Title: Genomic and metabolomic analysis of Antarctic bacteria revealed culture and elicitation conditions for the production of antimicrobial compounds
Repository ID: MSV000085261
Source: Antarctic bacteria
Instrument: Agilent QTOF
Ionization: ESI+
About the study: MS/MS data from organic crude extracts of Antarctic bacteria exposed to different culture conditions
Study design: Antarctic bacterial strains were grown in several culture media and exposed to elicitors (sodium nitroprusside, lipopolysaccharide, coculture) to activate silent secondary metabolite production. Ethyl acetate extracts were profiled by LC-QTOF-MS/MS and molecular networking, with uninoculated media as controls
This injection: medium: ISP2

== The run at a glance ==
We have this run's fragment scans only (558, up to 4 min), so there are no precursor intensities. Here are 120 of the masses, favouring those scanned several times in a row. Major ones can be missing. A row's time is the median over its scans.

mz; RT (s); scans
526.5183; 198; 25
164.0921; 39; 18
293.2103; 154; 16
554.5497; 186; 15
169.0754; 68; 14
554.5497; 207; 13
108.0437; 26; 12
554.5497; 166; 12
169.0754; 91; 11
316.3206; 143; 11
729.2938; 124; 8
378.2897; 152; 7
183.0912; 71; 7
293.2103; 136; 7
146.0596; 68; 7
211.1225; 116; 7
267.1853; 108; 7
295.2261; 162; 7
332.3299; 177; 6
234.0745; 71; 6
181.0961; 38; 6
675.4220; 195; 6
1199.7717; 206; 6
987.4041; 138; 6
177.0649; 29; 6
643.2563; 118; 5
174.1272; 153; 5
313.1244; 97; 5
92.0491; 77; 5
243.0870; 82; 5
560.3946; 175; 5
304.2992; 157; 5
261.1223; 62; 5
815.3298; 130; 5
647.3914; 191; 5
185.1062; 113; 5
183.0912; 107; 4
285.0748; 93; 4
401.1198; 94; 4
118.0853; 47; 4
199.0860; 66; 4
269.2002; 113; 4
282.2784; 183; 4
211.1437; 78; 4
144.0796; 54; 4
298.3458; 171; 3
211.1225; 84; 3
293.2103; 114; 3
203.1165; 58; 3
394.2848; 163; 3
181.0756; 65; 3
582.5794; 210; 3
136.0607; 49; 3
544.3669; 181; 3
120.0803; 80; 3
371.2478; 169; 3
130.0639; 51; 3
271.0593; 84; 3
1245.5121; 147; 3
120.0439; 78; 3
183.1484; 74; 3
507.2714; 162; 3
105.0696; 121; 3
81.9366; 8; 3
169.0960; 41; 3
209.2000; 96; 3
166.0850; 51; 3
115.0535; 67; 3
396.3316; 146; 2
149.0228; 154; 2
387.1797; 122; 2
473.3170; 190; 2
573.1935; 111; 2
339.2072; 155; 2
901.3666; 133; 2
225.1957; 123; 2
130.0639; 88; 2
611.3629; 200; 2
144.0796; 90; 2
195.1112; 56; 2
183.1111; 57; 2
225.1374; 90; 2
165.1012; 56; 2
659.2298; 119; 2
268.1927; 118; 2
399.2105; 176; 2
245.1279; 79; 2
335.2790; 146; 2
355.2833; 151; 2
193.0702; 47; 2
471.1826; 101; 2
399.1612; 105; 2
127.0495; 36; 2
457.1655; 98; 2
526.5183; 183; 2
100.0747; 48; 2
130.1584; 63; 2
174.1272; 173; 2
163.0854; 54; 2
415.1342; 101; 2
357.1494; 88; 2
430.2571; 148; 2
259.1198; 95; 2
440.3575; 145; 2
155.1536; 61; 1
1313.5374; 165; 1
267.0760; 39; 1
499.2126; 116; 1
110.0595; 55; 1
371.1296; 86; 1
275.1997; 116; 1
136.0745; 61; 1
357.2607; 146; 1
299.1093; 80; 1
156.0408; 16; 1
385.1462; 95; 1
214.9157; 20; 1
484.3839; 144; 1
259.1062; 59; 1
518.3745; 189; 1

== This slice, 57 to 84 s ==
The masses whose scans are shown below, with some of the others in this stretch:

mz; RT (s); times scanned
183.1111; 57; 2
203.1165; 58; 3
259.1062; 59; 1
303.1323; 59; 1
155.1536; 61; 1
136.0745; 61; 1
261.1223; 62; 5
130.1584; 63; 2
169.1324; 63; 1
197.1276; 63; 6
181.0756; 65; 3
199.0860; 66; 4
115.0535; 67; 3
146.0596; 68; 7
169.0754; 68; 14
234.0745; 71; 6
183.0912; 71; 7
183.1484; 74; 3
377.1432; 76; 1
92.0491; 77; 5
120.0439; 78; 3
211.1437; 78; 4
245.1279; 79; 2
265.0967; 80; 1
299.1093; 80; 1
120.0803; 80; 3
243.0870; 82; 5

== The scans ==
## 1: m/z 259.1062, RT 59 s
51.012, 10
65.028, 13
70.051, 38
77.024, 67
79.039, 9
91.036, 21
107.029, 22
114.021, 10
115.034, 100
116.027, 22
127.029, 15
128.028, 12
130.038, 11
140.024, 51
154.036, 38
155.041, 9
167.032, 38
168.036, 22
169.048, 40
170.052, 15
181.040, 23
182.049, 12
The ion is C14H15N2O3+. A better scan would help confirm this.

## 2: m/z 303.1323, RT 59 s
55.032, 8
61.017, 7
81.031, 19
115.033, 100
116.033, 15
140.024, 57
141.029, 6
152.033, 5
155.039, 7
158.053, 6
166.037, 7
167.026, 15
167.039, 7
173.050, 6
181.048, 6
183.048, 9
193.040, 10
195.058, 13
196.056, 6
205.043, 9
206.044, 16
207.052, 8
Best ion formula, uncertain: C16H19N2O4+. This ion alone may not settle the call. Some main peaks are unassigned, so the spectrum may be mixed.

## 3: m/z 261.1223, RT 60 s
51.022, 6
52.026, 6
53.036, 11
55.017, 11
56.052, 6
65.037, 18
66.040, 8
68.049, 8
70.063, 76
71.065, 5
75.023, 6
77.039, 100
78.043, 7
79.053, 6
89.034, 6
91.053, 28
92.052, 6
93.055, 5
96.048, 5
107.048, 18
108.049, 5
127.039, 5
[M+H]+ of C14H16N2O3; probably cyclo(tyrosyl-prolyl), O=C1NC(Cc2ccc(O)cc2)C(=O)N2CCCC12 or a near isomer.
Annotated peaks:
51.022 C4H3+
55.017 C3H3O+
65.037 C5H5+
68.049 C4H6N+
70.063 C4H8N+
77.039 C6H5+
79.053 C6H7+
89.034 C2H5N2O2+
91.053 C7H7+
107.048 C7H7O+
127.039 C6H7O3+

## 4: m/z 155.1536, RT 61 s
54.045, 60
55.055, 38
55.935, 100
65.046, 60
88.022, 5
The ion is C9H19N2+. A better scan would help confirm this. Some main peaks are unassigned, so the spectrum may be mixed.

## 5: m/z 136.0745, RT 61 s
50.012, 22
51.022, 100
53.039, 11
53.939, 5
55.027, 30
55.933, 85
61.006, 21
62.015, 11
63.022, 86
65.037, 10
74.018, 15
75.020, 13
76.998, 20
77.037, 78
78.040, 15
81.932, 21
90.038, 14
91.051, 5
Best ion formula, uncertain: C8H10NO+. Some main peaks are unassigned, so the spectrum may be mixed.

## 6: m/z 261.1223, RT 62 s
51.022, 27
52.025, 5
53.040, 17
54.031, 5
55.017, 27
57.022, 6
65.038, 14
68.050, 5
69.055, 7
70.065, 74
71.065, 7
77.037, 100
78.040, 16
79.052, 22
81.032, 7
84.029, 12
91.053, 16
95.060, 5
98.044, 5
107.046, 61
[M+H]+ of C14H16N2O3: cyclo(tyrosyl-prolyl), O=C1NC(Cc2ccc(O)cc2)C(=O)N2CCCC12, or an isomer much like it. Class: Carboxylic acids and derivatives.
Annotated peaks:
51.022 C4H3+
53.040 C4H5+
55.017 C3H3O+
65.038 C5H5+
68.050 C4H6N+
70.065 C4H8N+
77.037 C6H5+
81.032 C5H5O+
91.053 C7H7+
95.060 C5H7N2+
107.046 C2H7N2O3+

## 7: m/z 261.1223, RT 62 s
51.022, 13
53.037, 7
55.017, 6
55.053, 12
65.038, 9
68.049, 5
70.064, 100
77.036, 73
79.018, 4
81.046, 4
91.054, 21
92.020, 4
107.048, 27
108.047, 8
[M+H]+ of C14H16N2O3: cyclo(tyrosyl-prolyl), O=C1NC(Cc2ccc(O)cc2)C(=O)N2CCCC12, or an isomer much like it. Class: Carboxylic acids and derivatives.
Annotated peaks:
51.022 C4H3+
53.037 C4H5+
55.017 C3H3O+
55.053 C4H7+
65.038 C5H5+
68.049 C4H6N+
70.064 C4H8N+
79.018 C5H3O+
81.046 C4H5N2+
91.054 C7H7+
107.048 C7H7O+

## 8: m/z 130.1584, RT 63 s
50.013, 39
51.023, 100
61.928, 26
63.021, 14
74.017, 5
The ion is C8H20N+.

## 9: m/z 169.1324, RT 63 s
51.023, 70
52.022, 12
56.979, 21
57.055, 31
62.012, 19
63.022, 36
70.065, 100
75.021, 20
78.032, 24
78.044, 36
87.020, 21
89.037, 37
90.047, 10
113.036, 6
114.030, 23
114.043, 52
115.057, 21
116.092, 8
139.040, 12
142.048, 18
Best ion formula, uncertain: C9H17N2O+. This ion alone may not settle the call.
Annotated peaks:
51.023 C4H3+
63.022 C5H3+
70.065 C4H8N+
78.032 C5H4N+
89.037 C7H5+

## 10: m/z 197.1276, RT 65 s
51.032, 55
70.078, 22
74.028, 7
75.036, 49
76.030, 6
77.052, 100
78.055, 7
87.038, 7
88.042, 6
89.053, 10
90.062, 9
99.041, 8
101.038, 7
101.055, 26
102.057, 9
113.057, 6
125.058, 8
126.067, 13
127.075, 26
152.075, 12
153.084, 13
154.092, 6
Best ion formula, uncertain: C10H17N2O2+. A better scan would help confirm this. Some main peaks are unassigned, so the spectrum may be mixed.

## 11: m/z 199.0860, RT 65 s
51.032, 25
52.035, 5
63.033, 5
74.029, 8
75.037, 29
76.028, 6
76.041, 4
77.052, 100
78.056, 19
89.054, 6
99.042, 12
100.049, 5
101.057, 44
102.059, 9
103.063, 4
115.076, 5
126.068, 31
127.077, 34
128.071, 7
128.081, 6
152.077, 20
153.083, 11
The ion is C12H11N2O+. A better scan would help confirm this. Some main peaks are unassigned, so the spectrum may be mixed.

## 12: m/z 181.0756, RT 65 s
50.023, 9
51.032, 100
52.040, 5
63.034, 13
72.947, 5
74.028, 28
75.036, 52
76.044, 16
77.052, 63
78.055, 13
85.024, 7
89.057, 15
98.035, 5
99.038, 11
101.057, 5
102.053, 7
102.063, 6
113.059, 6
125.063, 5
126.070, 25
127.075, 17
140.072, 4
The ion is C12H9N2+. A better scan would help confirm this. Some main peaks are unassigned, so the spectrum may be mixed.

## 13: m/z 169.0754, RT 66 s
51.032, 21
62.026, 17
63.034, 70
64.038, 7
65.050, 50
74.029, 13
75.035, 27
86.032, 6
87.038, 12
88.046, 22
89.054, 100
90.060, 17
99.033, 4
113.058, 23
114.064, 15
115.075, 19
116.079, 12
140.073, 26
The ion is C11H9N2+. A better scan would help confirm this. Some main peaks are unassigned, so the spectrum may be mixed.

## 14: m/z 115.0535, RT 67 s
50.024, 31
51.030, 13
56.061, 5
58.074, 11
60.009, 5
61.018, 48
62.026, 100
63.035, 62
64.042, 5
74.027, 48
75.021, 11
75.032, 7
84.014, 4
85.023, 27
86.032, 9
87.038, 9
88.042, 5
Best ion formula, uncertain: C9H7+. Possibly formed in the source. Some main peaks are unassigned, so the spectrum may be mixed.

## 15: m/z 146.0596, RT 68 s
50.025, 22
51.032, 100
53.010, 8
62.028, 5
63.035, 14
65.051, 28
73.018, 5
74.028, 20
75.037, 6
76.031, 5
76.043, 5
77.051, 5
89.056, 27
The ion is C9H8NO+. A better scan would help confirm this. Some main peaks are unassigned, so the spectrum may be mixed.

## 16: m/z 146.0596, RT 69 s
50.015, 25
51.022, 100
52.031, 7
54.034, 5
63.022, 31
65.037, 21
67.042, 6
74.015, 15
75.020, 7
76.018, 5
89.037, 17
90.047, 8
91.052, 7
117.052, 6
The ion is C9H8NO+.
Annotated peaks:
51.022 C4H3+
54.034 C3H4N+
63.022 C5H3+
65.037 C5H5+
89.037 C7H5+

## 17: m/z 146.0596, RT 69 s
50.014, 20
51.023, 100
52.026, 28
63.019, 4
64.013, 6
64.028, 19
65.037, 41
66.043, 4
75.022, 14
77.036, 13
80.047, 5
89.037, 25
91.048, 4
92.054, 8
The ion is C9H8NO+.
Annotated peaks:
51.023 C4H3+
65.037 C5H5+
89.037 C7H5+

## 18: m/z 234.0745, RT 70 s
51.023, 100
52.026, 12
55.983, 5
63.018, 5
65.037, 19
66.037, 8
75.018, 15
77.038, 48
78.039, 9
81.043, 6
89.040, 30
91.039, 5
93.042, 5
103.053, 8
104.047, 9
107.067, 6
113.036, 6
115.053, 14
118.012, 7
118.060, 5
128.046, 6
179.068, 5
The ion is C12H12NO4+.
Annotated peaks:
51.023 C4H3+
65.037 C5H5+
77.038 C6H5+
89.040 C7H5+
91.039 C3H7O3+
103.053 C8H7+
115.053 C9H7+
118.012 C3H4NO4+
179.068 C10H11O3+

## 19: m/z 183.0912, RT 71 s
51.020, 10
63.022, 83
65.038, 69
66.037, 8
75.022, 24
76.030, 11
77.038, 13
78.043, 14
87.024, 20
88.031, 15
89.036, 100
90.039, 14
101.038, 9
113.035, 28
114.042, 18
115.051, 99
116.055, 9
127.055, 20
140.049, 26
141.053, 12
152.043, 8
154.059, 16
The ion is C12H11N2+. A better scan would help confirm this. Some main peaks are unassigned, so the spectrum may be mixed.

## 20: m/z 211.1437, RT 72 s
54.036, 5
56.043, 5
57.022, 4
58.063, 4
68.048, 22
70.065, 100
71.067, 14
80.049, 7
[M+H]+ of C11H18N2O2; a weak lead is Cyclo(proline-leucine), CC(C)CC1NC(=O)C2CCCN2C1=O or something close to it. A better scan would help confirm this.
Annotated peaks:
68.048 C4H6N+
70.065 C4H8N+
80.049 C5H6N+

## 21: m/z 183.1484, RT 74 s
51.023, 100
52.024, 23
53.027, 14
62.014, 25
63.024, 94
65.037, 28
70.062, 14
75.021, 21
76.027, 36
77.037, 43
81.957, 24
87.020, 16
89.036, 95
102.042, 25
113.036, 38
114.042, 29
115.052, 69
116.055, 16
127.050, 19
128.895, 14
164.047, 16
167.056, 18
Best ion formula, uncertain: C10H19N2O+. A better scan would help confirm this. Some main peaks are unassigned, so the spectrum may be mixed.

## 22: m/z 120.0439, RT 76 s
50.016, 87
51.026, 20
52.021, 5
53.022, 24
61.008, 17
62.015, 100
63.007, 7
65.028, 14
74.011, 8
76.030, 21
The ion is C7H6NO+.

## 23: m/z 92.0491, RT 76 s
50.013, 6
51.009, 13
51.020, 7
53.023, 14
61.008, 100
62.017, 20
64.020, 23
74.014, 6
The ion is C6H6N+.
Annotated peaks:
64.020 C4H2N+

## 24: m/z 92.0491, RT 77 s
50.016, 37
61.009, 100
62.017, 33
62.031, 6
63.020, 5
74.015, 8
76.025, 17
The ion is C6H6N+.

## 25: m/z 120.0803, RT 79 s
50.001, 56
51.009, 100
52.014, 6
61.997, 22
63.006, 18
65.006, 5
The ion is C8H10N+.
Annotated peaks:
50.001 C3N+

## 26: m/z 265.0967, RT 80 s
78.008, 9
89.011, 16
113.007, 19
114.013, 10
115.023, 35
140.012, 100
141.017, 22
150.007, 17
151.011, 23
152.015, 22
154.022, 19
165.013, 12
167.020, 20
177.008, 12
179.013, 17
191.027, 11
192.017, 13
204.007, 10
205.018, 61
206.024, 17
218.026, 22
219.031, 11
Best ion formula, uncertain: C16H13N2O2+. A better scan would help confirm this. Some main peaks are unassigned, so the spectrum may be mixed.

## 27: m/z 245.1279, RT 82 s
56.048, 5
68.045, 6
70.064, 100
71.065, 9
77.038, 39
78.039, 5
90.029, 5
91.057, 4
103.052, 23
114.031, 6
Ion C14H17N2O2+, likely [M+H]+ of C14H16N2O2; structure open. A better scan would help confirm this.
Annotated peaks:
56.048 C3H6N+
70.064 C4H8N+
77.038 C6H5+

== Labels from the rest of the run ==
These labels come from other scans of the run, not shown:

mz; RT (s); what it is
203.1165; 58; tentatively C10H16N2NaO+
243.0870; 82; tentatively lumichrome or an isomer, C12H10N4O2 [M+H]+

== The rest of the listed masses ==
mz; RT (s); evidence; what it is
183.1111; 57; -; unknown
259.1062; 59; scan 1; probably C14H15N2O3+
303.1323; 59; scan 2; tentatively C16H19N2O4+ (the spectrum may be mixed)
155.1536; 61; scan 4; probably C9H19N2+ (the spectrum may be mixed)
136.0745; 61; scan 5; tentatively C8H10NO+ (the spectrum may be mixed)
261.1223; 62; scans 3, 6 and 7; likely cyclo(tyrosyl-prolyl) or an isomer, C14H16N2O3 [M+H]+
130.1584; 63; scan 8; probably C8H20N+
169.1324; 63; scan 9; tentatively C9H17N2O+
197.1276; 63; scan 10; tentatively C10H17N2O2+ (the spectrum may be mixed)
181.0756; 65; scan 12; probably C12H9N2+ (the spectrum may be mixed)
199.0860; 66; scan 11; probably C12H11N2O+ (the spectrum may be mixed)
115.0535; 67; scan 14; tentatively C9H7+ (the spectrum may be mixed)
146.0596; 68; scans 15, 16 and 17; probably C9H8NO+ (the spectrum may be mixed)
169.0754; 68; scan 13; probably C11H9N2+ (the spectrum may be mixed)
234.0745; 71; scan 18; C12H12NO4+
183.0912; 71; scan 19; probably C12H11N2+ (the spectrum may be mixed)
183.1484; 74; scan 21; tentatively C10H19N2O+ (the spectrum may be mixed)
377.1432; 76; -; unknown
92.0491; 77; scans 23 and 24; C6H6N+
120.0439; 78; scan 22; C7H6NO+
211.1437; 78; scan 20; tentatively Cyclo(proline-leucine) or an isomer, C11H18N2O2 [M+H]+
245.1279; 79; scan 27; probably C14H16N2O2 [M+H]+
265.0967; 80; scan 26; tentatively C16H13N2O2+ (the spectrum may be mixed)
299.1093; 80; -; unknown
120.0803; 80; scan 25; C8H10N+